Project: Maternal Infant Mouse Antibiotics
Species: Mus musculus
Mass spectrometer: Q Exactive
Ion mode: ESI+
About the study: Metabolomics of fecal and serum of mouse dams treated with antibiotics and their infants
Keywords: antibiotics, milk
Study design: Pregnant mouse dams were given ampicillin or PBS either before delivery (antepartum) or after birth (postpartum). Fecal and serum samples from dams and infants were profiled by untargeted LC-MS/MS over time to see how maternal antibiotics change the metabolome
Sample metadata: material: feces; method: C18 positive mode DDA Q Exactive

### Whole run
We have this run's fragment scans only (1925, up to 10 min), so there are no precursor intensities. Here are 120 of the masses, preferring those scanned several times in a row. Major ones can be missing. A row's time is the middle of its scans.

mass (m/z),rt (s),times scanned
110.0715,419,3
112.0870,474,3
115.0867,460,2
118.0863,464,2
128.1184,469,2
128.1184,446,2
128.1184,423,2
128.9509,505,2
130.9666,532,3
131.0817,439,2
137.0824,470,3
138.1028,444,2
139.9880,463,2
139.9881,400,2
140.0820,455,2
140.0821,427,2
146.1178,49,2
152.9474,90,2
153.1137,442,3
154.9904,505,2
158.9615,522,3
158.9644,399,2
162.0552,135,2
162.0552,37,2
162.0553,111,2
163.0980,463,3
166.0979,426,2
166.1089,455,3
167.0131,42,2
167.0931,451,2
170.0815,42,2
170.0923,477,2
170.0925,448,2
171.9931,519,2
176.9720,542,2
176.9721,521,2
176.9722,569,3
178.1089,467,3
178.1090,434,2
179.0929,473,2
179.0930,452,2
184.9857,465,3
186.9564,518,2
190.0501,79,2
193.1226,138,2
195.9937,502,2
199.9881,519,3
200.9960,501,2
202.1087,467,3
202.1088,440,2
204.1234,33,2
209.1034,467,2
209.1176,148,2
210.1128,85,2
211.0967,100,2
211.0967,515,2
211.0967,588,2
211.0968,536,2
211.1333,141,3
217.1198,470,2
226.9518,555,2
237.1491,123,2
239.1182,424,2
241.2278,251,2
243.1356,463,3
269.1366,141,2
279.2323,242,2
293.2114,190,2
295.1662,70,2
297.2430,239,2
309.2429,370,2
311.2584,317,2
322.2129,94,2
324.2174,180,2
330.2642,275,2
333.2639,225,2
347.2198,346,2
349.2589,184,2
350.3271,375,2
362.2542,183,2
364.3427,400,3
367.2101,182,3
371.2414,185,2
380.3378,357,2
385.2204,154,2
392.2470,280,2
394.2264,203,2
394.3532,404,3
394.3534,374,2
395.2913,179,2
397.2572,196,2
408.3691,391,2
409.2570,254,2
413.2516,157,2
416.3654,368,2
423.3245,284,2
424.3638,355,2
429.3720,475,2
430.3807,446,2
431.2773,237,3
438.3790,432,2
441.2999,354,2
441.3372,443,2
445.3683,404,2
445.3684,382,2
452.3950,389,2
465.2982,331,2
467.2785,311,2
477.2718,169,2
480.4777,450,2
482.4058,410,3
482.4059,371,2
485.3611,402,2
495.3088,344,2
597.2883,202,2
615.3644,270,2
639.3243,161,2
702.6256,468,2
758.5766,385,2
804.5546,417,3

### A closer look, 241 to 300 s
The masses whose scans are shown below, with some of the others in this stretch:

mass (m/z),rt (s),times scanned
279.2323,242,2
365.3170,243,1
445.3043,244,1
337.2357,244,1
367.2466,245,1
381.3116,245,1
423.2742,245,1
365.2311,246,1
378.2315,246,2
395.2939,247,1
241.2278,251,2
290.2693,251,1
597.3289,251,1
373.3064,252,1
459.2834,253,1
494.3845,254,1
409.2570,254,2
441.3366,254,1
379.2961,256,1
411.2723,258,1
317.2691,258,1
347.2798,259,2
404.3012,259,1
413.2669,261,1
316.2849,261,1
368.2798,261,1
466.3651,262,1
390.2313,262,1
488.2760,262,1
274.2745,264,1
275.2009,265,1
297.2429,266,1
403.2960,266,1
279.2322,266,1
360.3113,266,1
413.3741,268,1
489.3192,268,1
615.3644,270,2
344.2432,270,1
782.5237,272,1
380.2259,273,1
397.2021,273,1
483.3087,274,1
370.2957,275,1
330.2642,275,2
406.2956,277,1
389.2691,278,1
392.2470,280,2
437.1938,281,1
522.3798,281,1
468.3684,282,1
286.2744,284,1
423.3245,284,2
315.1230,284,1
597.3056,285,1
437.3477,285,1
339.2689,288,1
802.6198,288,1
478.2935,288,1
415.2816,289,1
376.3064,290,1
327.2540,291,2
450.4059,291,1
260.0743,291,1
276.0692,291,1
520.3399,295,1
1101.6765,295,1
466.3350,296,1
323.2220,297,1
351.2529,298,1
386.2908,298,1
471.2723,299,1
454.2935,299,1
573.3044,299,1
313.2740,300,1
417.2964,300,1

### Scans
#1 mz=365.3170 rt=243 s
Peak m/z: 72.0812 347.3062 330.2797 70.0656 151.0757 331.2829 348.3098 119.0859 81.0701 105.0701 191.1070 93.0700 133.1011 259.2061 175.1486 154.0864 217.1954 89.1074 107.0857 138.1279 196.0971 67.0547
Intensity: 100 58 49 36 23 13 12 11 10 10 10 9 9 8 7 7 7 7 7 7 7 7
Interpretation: A weak lead: FA 18:3;O amide of putrescine, C22H40N2O2, [M+H]+. Estimated probability 0.80.
Annotated peaks: 67.0547: C5H7+; 70.0656: C4H8N+; 72.0812: C4H10N+; 81.0701: C6H9+; 89.1074: C4H13N2+; 93.0700: C7H9+; 105.0701: C8H9+; 107.0857: C8H11+; 119.0859: C9H11+; 133.1011: C10H13+; 138.1279: C9H16N+; 151.0757: C9H11O2+; 154.0864: C8H12NO2+; 175.1486: C13H19+ (loss of C9H22N2O2); 191.1070: C12H15O2+; 217.1954: C16H25+ (loss of C6H16N2O2); 330.2797: C22H36NO+ (loss of H2O + NH3); 347.3062: C22H39N2O+ (loss of H2O)

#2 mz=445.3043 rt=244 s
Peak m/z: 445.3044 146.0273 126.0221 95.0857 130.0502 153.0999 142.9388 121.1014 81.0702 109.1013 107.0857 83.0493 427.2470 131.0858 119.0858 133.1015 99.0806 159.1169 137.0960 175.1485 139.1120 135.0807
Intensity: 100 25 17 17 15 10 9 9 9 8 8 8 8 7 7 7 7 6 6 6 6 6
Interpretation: Likely formula C24H42N2O4 ([M+Na]+, ion C24H42N2NaO4+). This ion alone may not settle the call. Estimated probability 0.81.
Annotated peaks: 81.0702: C6H9+; 83.0493: C5H7O+; 95.0857: C7H11+; 99.0806: C6H11O+; 107.0857: C8H11+; 109.1013: C8H13+; 119.0858: C9H11+; 121.1014: C9H13+; 130.0502: C5H8NO3+; 131.0858: C10H11+; 133.1015: C10H13+; 135.0807: C9H11O+; 137.0960: C9H13O+; 139.1120: C9H15O+; 153.0999: C6H14N2NaO+; 159.1169: C12H15+; 175.1485: C13H19+; 445.3044: C24H42N2NaO4+ precursor

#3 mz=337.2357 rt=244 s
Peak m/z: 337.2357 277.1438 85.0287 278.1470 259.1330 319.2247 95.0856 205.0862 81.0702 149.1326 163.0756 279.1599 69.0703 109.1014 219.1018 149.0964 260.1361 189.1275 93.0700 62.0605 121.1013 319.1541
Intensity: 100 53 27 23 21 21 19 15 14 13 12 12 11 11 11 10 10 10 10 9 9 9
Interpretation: Tentative composition C18H34NaO4+. The call may need more than this one scan.

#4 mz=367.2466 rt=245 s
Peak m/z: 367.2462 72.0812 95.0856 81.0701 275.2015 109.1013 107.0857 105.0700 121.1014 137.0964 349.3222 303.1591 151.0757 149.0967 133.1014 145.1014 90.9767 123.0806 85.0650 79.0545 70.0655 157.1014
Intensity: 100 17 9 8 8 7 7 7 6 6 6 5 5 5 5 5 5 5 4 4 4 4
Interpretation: Low-mass fragments fit 157.1014 C12H13+, 151.0757 C9H11O2+, 149.0967 C10H13O+, 145.1014 C11H13+, 137.0964 C9H13O+, 133.1014 C10H13+, 123.0806 C8H11O+, 121.1014 C9H13+, 109.1013 C8H13+, 107.0857 C8H11+, 105.0700 C8H9+, 95.0856 C7H11+, 85.0650 C5H9O+, 81.0701 C6H9+, 79.0545 C6H7+, 72.0812 C4H10N+, 70.0655 C4H8N+.

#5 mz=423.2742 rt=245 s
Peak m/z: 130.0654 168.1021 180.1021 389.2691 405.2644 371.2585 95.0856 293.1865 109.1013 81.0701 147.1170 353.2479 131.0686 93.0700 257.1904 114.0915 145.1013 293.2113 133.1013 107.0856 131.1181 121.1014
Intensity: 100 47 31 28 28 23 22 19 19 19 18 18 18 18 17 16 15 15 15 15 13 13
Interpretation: Composition C24H39O6+; not identified further. This scan alone may not settle the call.

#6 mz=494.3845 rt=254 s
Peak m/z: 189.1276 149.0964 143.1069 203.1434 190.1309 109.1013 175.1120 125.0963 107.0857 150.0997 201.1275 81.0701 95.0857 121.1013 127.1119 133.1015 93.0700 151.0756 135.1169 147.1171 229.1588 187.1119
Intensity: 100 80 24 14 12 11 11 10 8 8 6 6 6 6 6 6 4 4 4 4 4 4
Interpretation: Likely formula C29H48O5 ([M+NH4]+, ion C29H52NO5+). Estimated probability 0.92.
Annotated peaks: 81.0701: C6H9+; 93.0700: C7H9+; 95.0857: C7H11+; 107.0857: C8H11+; 109.1013: C8H13+; 121.1013: C9H13+; 125.0963: C8H13O+; 127.1119: C8H15O+; 133.1015: C10H13+; 143.1069: C8H15O2+; 149.0964: C10H13O+; 175.1120: C12H15O+; 189.1276: C13H17O+; 201.1275: C14H17O+; 203.1434: C14H19O+

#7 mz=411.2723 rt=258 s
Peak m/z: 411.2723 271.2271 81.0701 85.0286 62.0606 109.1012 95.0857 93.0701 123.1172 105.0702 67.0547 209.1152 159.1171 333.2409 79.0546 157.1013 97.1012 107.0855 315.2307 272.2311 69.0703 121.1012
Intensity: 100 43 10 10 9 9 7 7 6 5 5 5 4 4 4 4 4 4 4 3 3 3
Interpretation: Low-mass fragments fit 159.1171 C12H15+, 157.1013 C12H13+, 123.1172 C9H15+, 121.1012 C9H13+, 109.1012 C8H13+, 107.0855 C8H11+, 105.0702 C8H9+, 97.1012 C7H13+, 95.0857 C7H11+, 93.0701 C7H9+, 85.0286 C4H5O2+, 81.0701 C6H9+, 79.0546 C6H7+, 69.0703 C5H9+, 67.0547 C5H7+, 62.0606 C2H8NO+.

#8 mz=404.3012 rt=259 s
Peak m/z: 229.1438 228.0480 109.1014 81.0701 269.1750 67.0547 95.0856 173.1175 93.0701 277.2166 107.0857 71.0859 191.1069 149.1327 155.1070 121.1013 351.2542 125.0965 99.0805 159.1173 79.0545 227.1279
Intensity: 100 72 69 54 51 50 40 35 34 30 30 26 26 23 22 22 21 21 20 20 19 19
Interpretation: Likely formula C21H38O6 ([M+NH4]+, ion C21H42NO6+). Estimated probability 0.95.
Annotated peaks: 67.0547: C5H7+; 71.0859: C5H11+; 79.0545: C6H7+; 81.0701: C6H9+; 93.0701: C7H9+; 95.0856: C7H11+; 99.0805: C6H11O+; 107.0857: C8H11+; 109.1014: C8H13+; 121.1013: C9H13+; 125.0965: C8H13O+; 149.1327: C11H17+; 155.1070: C9H15O2+; 159.1173: C12H15+; 173.1175: C9H17O3+; 191.1069: C12H15O2+; 229.1438: C12H21O4+ (loss of C9H21NO2); 277.2166: C18H29O2+; 351.2542: C21H35O4+ (loss of 2 H2O + NH3)

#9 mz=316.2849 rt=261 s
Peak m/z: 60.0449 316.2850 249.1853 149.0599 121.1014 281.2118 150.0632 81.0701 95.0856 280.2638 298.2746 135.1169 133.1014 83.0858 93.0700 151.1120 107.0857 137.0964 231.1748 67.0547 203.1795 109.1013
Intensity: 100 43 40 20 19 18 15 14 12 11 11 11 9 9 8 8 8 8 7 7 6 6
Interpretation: Likely formula C18H37NO3 ([M+H]+, ion C18H38NO3+). Estimated probability 0.71.
Annotated peaks: 60.0449: C2H6NO+; 67.0547: C5H7+; 81.0701: C6H9+; 83.0858: C6H11+; 93.0700: C7H9+; 95.0856: C7H11+; 107.0857: C8H11+; 109.1013: C8H13+; 121.1014: C9H13+; 133.1014: C10H13+; 135.1169: C10H15+; 137.0964: C9H13O+; 151.1120: C10H15O+; 203.1795: C15H23+; 280.2638: C18H34NO+ (loss of 2 H2O); 298.2746: C18H36NO2+ (loss of H2O); 316.2850: C18H38NO3+ precursor

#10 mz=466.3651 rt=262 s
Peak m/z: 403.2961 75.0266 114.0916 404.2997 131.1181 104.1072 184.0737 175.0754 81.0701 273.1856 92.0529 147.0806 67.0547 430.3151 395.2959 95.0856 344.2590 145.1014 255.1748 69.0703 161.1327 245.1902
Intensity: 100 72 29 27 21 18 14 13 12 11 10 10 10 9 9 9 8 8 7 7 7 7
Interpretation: Tentative composition C26H48N3O4+. This ion alone may not settle the call. Estimated probability 0.74.
Annotated peaks: 67.0547: C5H7+; 69.0703: C5H9+; 81.0701: C6H9+; 95.0856: C7H11+; 104.1072: C5H14NO+; 114.0916: C6H12NO+; 131.1181: C6H15N2O+; 145.1014: C11H13+; 147.0806: C10H11O+; 161.1327: C12H17+; 175.0754: C11H11O2+; 245.1902: C17H25O+; 255.1748: C18H23O+; 403.2961: C24H39N2O3+

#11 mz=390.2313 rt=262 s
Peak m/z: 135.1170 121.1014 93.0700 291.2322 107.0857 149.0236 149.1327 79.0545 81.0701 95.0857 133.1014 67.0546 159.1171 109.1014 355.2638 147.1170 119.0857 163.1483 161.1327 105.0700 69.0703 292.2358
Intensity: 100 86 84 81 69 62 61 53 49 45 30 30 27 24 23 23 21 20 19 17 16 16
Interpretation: Tentative composition C19H36NO5S+. This ion alone may not settle the call. Estimated probability 0.56.
Annotated peaks: 67.0546: C5H7+; 69.0703: C5H9+; 79.0545: C6H7+; 81.0701: C6H9+; 93.0700: C7H9+; 95.0857: C7H11+; 105.0700: C8H9+; 107.0857: C8H11+; 109.1014: C8H13+; 119.0857: C9H11+; 121.1014: C9H13+; 133.1014: C10H13+; 135.1170: C10H15+; 147.1170: C11H15+; 149.0236: C8H5O3+; 149.1327: C11H17+; 159.1171: C12H15+; 161.1327: C12H17+; 163.1483: C12H19+; 291.2322: C19H31O2+

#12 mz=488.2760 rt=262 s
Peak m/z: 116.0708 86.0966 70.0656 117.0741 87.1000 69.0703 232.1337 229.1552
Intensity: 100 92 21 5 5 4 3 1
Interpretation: Tentative composition C26H38N3O6+. Estimated probability 0.88. Class: Carboxylic acids and derivatives.
Annotated peaks: 70.0656: C4H8N+; 86.0966: C5H12N+; 116.0708: C5H10NO2+

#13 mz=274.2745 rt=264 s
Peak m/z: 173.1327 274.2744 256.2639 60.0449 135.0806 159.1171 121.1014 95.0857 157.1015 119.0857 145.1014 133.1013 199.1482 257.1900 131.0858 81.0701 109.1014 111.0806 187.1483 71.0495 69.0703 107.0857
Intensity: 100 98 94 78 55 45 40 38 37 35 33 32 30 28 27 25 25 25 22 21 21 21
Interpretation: Composition C16H36NO2+; not identified further. This scan alone may not settle the call.

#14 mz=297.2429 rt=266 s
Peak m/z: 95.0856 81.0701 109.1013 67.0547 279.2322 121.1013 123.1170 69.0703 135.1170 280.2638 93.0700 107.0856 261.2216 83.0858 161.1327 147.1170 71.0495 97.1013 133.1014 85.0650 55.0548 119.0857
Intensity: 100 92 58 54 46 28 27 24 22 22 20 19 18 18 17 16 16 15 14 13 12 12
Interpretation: A weak lead: FA 18:1;O2, C18H34O4, [M+H-H2O]+. Estimated probability 0.55.
Annotated peaks: 55.0548: C4H7+; 67.0547: C5H7+; 69.0703: C5H9+; 71.0495: C4H7O+; 81.0701: C6H9+; 83.0858: C6H11+; 85.0650: C5H9O+; 93.0700: C7H9+; 95.0856: C7H11+; 97.1013: C7H13+; 107.0856: C8H11+ (loss of C10H22O3); 109.1013: C8H13+ (loss of C10H20O3); 119.0857: C9H11+; 121.1013: C9H13+ (loss of C9H20O3); 123.1170: C9H15+ (loss of C9H18O3); 133.1014: C10H13+; 135.1170: C10H15+ (loss of C8H18O3); 147.1170: C11H15+; 161.1327: C12H17+; 261.2216: C18H29O+ (loss of 2 H2O); 279.2322: C18H31O2+ (loss of H2O)

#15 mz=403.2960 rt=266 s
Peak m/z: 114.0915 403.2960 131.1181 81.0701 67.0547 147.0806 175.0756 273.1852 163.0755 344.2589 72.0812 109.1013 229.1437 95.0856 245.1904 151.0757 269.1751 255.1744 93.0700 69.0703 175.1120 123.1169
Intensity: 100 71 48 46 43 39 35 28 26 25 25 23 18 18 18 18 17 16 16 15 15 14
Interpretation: Tentative composition C24H39N2O3+. Estimated probability 0.52.
Annotated peaks: 67.0547: C5H7+; 69.0703: C5H9+; 72.0812: C4H10N+; 81.0701: C6H9+; 93.0700: C7H9+; 95.0856: C7H11+; 109.1013: C8H13+; 114.0915: C6H12NO+; 123.1169: C9H15+; 131.1181: C6H15N2O+; 147.0806: C10H11O+; 151.0757: C9H11O2+; 163.0755: C10H11O2+; 175.0756: C11H11O2+; 175.1120: C12H15O+; 245.1904: C17H25O+ (loss of C7H14N2O2); 255.1744: C18H23O+ (loss of C6H16N2O2); 273.1852: C18H25O2+ (loss of C6H14N2O); 344.2589: C22H34NO2+ (loss of C2H5NO); 403.2960: C24H39N2O3+ precursor

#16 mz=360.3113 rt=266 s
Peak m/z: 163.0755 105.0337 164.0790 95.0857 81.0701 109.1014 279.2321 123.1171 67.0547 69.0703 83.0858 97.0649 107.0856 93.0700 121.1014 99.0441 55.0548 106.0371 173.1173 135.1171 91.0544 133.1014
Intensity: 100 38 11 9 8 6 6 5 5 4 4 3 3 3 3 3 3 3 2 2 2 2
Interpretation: Tentative formulas, best first: C20H42NO4+, score 0.85. Top candidate: [M+NH4]+ of C20H38O4. Under C20H42NO4+: assigned ions: 279.2321 C18H31O2+, 123.1171 C9H15+, 109.1014 C8H13+, 105.0337 C7H5O+, 95.0857 C7H11+, 81.0701 C6H9+, 69.0703 C5H9+, 67.0547 C5H7+.

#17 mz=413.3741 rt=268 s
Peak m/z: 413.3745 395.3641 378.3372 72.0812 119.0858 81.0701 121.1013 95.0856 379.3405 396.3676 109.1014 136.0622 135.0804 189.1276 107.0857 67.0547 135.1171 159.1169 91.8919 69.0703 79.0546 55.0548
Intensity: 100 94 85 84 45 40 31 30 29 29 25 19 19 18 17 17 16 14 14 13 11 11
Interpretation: Likely formula C24H48N2O3 ([M+H]+, ion C24H49N2O3+). Estimated probability 0.73.
Annotated peaks: 55.0548: C4H7+; 67.0547: C5H7+; 69.0703: C5H9+; 72.0812: C4H10N+; 79.0546: C6H7+; 81.0701: C6H9+; 95.0856: C7H11+; 107.0857: C8H11+; 109.1014: C8H13+; 119.0858: C9H11+; 121.1013: C9H13+; 135.0804: C9H11O+; 135.1171: C10H15+; 159.1169: C12H15+; 189.1276: C13H17O+; 378.3372: C24H44NO2+ (loss of H2O + NH3); 395.3641: C24H47N2O2+ (loss of H2O); 413.3745: C24H49N2O3+ precursor

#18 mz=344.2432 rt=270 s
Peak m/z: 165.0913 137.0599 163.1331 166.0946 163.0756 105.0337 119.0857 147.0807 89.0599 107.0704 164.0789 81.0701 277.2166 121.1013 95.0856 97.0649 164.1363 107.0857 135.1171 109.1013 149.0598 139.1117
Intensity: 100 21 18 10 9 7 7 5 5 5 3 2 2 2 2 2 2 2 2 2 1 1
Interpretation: Likely formula C18H30O5 ([M+NH4]+, ion C18H34NO5+). Estimated probability 0.91.
Annotated peaks: 105.0337: C7H5O+; 107.0704: C4H11O3+; 119.0857: C9H11+; 137.0599: C8H9O2+; 147.0807: C10H11O+; 163.0756: C10H11O2+; 163.1331: C8H19O3+ (loss of C10H15NO2); 165.0913: C10H13O2+

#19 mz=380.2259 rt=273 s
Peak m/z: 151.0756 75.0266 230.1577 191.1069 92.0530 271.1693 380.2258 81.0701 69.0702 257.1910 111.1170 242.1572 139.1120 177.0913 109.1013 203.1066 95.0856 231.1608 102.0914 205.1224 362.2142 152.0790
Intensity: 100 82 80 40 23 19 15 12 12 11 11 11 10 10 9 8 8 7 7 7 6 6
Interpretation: Likely formula C21H33NO3S ([M+H]+, ion C21H34NO3S+). Estimated probability 0.97.
Candidates for C21H33NO3S [M+H]+, with the chance of each: 21% CSCCNC(=O)C(C)CCCC1(C)CCc2cc(O)c(C)c(C)c2O1 (in silico); 79% none of these
Annotated peaks: 69.0702: C5H9+; 75.0266: C3H7S+; 81.0701: C6H9+; 92.0530: C3H10NS+; 95.0856: C7H11+; 102.0914: C5H12NO+; 109.1013: C8H13+; 111.1170: C8H15+; 139.1120: C9H15O+; 151.0756: C9H11O2+; 177.0913: C11H13O2+; 191.1069: C12H15O2+ (loss of C9H19NOS); 203.1066: C13H15O2+ (loss of C8H19NOS); 205.1224: C13H17O2+ (loss of C8H17NOS); 230.1577: C12H24NOS+ (loss of C9H10O2); 242.1572: C13H24NOS+ (loss of C8H10O2); 257.1910: C18H25O+ (loss of C3H9NO2S); 271.1693: C18H23O2+; 380.2258: C21H34NO3S+ precursor

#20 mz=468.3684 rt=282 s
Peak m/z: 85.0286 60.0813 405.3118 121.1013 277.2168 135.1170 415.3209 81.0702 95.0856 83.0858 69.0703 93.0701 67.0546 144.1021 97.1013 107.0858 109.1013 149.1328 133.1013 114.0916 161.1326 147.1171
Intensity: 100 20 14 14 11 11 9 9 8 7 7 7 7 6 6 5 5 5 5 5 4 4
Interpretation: CAR 20:2;O, C27H49NO5, [M+H]+; acylcarnitine by its class-specific fragments. Only the carbons, unsaturation and extra oxygens of the chain are known.
Annotated peaks: 60.0813: C3H10N+; 67.0546: C5H7+; 69.0703: C5H9+; 81.0702: C6H9+; 83.0858: C6H11+; 85.0286: C4H5O2+; 93.0701: C7H9+; 95.0856: C7H11+; 97.1013: C7H13+; 107.0858: C8H11+; 109.1013: C8H13+; 114.0916: C6H12NO+; 121.1013: C9H13+; 133.1013: C10H13+; 135.1170: C10H15+; 144.1021: C7H14NO2+; 147.1171: C11H15+; 149.1328: C11H17+; 161.1326: C12H17+; 277.2168: C18H29O2+ (loss of C9H21NO3); 415.3209: C27H43O3+ (loss of 2 H2O + NH3)

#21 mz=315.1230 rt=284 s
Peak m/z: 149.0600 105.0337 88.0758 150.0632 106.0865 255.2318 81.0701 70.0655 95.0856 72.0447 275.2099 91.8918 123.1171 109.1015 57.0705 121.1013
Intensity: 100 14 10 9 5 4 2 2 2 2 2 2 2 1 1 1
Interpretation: Likely Diethylene glycol dibenzoate, O=C(OCCOCCOC(=O)c1ccccc1)c1ccccc1 (C18H18O5, [M+H]+). Estimated probability 0.83.
Candidates for C18H18O5 [M+H]+, with the chance of each: 83% Diethylene glycol dibenzoate, O=C(OCCOCCOC(=O)c1ccccc1)c1ccccc1; 17% none of these
Annotated peaks: 105.0337: C7H5O+ benzoyl; 149.0600: C9H9O2+ (*CCOC(=O)c1ccccc1)

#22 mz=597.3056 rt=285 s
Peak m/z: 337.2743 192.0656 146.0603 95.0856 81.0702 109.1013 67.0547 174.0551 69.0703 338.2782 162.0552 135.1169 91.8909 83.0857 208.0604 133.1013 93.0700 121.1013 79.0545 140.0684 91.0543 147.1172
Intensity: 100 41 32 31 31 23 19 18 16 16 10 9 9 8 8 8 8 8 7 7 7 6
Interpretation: A weak lead: LPI 18:2, C27H49O12P, [M+H]+. This scan alone may not settle the call. Estimated probability 0.54.
Annotated peaks: 67.0547: C5H7+; 69.0703: C5H9+; 79.0545: C6H7+; 81.0702: C6H9+; 83.0857: C6H11+; 91.0543: C7H7+; 93.0700: C7H9+; 95.0856: C7H11+; 109.1013: C8H13+; 121.1013: C9H13+; 133.1013: C10H13+; 135.1169: C10H15+; 147.1172: C11H15+; 337.2743: C21H37O3+

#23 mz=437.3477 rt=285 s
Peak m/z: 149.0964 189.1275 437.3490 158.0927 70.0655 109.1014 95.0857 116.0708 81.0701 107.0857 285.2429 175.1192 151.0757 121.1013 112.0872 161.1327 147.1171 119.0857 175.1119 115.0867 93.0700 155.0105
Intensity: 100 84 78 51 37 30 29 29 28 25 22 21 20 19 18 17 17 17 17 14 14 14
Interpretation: A weak lead: FA 18:2 amide of arginine, C24H44N4O3, [M+H]+. Estimated probability 0.56.
Annotated peaks: 70.0655: C4H8N+; 81.0701: C6H9+; 93.0700: C7H9+; 95.0857: C7H11+; 107.0857: C8H11+; 109.1014: C8H13+; 112.0872: C5H10N3+; 115.0867: C5H11N2O+; 116.0708: C5H10NO2+; 119.0857: C9H11+; 121.1013: C9H13+; 147.1171: C11H15+; 149.0964: C10H13O+; 151.0757: C9H11O2+; 158.0927: C6H12N3O2+; 161.1327: C12H17+; 175.1119: C12H15O+; 175.1192: C6H15N4O2+; 189.1275: C13H17O+; 285.2429: C17H33O3+ (loss of C7H12N4); 437.3490: C24H45N4O3+ precursor

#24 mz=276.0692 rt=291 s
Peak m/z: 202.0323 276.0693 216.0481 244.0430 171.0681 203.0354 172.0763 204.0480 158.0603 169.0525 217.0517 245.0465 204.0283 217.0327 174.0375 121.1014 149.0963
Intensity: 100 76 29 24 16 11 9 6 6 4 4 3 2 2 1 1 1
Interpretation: Composition C14H14NO3S+; not identified further. Estimated probability 0.99.
Annotated peaks: 158.0603: C10H8NO+ (loss of C4H6O2S); 171.0681: C11H9NO+•; 172.0763: C11H10NO+ (loss of C3H4O2S); 202.0323: C11H8NOS+ (loss of C3H6O2); 204.0480: C11H10NOS+ (loss of C3H4O2); 216.0481: C12H10NOS+ (loss of C2H4O2); 244.0430: C13H10NO2S+ (loss of CH4O); 276.0693: C14H14NO3S+ precursor

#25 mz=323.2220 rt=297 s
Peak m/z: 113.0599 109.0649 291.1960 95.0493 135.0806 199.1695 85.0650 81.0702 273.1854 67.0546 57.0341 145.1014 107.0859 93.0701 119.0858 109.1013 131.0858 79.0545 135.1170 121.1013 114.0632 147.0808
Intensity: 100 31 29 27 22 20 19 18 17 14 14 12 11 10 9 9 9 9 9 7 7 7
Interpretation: Composition C19H31O4+; not identified further. Estimated probability 0.99.
Annotated peaks: 57.0341: C3H5O+; 67.0546: C5H7+; 79.0545: C6H7+; 81.0702: C6H9+; 85.0650: C5H9O+; 93.0701: C7H9+; 95.0493: C6H7O+; 107.0859: C8H11+; 109.0649: C7H9O+; 109.1013: C8H13+; 113.0599: C6H9O2+; 119.0858: C9H11+; 121.1013: C9H13+; 131.0858: C10H11+ (loss of C9H20O4); 135.0806: C9H11O+ (loss of C10H20O3); 135.1170: C10H15+ (loss of C9H16O4); 145.1014: C11H13+ (loss of C8H18O4); 147.0808: C10H11O+ (loss of C9H20O3); 199.1695: C12H23O2+ (loss of C7H8O2); 273.1854: C18H25O2+; 291.1960: C18H27O3+ (loss of CH4O)

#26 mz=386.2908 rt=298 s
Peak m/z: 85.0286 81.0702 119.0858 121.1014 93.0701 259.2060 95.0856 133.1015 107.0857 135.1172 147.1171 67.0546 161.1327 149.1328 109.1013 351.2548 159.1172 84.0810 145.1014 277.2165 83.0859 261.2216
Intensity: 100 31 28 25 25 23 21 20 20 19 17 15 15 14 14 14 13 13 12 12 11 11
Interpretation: [M+H]+ of CAR 14:1;O, C21H39NO5 (rule-based lipid annotation). The places of the oxygens and of any double bond are not determined.
Annotated peaks: 67.0546: C5H7+; 81.0702: C6H9+; 83.0859: C6H11+; 84.0810: C5H10N+; 85.0286: C4H5O2+; 93.0701: C7H9+; 95.0856: C7H11+; 107.0857: C8H11+; 109.1013: C8H13+; 119.0858: C9H11+; 121.1014: C9H13+; 133.1015: C10H13+; 135.1172: C10H15+; 145.1014: C11H13+; 147.1171: C11H15+; 149.1328: C11H17+; 159.1172: C12H15+; 161.1327: C12H17+; 259.2060: C18H27O+; 261.2216: C18H29O+; 277.2165: C18H29O2+

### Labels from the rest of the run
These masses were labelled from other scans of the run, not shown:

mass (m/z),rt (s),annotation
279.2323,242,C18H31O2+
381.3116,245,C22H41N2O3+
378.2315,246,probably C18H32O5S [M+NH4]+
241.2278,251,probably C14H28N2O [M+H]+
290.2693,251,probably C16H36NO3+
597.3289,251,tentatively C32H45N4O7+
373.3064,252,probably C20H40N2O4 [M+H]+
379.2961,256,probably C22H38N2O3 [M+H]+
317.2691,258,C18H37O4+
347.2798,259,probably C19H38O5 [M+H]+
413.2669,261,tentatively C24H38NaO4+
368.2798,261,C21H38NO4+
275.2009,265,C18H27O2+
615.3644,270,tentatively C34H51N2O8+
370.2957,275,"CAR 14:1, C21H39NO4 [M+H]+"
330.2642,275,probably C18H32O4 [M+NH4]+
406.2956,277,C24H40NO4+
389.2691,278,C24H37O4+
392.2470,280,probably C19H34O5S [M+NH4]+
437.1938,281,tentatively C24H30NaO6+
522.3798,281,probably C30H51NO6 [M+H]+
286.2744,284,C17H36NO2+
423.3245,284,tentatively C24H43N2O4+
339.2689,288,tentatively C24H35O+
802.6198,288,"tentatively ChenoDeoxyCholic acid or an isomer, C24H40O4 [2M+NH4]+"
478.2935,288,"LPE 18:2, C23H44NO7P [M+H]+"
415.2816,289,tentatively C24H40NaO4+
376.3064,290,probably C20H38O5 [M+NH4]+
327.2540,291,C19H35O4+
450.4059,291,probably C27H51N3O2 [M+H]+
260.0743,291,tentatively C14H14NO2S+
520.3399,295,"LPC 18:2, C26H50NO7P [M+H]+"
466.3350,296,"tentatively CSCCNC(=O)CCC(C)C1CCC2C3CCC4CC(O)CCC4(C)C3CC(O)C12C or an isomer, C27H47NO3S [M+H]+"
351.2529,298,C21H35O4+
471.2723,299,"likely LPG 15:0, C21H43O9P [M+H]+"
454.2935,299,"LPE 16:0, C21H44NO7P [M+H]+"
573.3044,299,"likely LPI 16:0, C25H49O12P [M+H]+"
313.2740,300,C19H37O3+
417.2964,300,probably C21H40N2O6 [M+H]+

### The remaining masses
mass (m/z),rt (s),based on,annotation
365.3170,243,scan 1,"tentatively FA 18:3;O amide of putrescine, C22H40N2O2 [M+H]+"
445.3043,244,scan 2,probably C24H42N2O4 [M+Na]+
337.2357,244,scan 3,tentatively C18H34NaO4+
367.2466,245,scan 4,unknown
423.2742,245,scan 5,probably C24H39O6+
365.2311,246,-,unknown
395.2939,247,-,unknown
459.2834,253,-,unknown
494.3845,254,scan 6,probably C29H48O5 [M+NH4]+
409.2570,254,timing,probably [M+Na]+ of the molecule that gives 404.3012 (C21H38O6)
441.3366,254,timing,probably [M+H-2H2O]+ of the molecule that gives 494.3845 (C29H48O5)
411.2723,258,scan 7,unknown
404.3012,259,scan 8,probably C21H38O6 [M+NH4]+
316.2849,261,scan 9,probably C18H37NO3 [M+H]+
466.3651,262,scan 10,tentatively C26H48N3O4+
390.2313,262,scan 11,tentatively C19H36NO5S+
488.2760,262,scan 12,tentatively C26H38N3O6+
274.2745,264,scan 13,probably C16H36NO2+
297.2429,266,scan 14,"tentatively FA 18:1;O2, C18H34O4 [M+H-H2O]+"
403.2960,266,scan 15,tentatively C24H39N2O3+
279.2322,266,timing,probably [M+H-2H2O]+ of the molecule that gives 297.2429 (tentatively FA 18:1;O2)
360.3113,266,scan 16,unknown
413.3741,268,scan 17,probably C24H48N2O3 [M+H]+
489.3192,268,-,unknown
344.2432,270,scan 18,probably C18H30O5 [M+NH4]+
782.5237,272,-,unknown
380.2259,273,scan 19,probably C21H33NO3S [M+H]+
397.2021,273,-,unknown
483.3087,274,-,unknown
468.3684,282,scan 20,"CAR 20:2;O, C27H49NO5 [M+H]+"
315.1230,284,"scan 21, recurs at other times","likely Diethylene glycol dibenzoate, C18H18O5 [M+H]+, usually a lab contaminant (perhaps background, or a peak's tail)"
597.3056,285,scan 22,"tentatively LPI 18:2, C27H49O12P [M+H]+"
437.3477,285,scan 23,"tentatively FA 18:2 amide of arginine, C24H44N4O3 [M+H]+"
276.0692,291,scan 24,C14H14NO3S+
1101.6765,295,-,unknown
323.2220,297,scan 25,C19H31O4+
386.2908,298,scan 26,"CAR 14:1;O, C21H39NO5 [M+H]+"

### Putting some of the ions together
- At 254 s, 2 masses probably come from one molecule, C29H48O5: 494.3845 [M+NH4]+ and 441.3366 [M+H-2H2O]+.
- At 259 s, 2 masses probably come from one molecule, C21H38O6: 404.3012 [M+NH4]+ and 409.2570 [M+Na]+.
- At 266 s, 2 masses probably come from one molecule, tentatively FA 18:1;O2 (C18H34O4): 297.2429 [M+H-H2O]+ and 279.2322 [M+H-2H2O]+.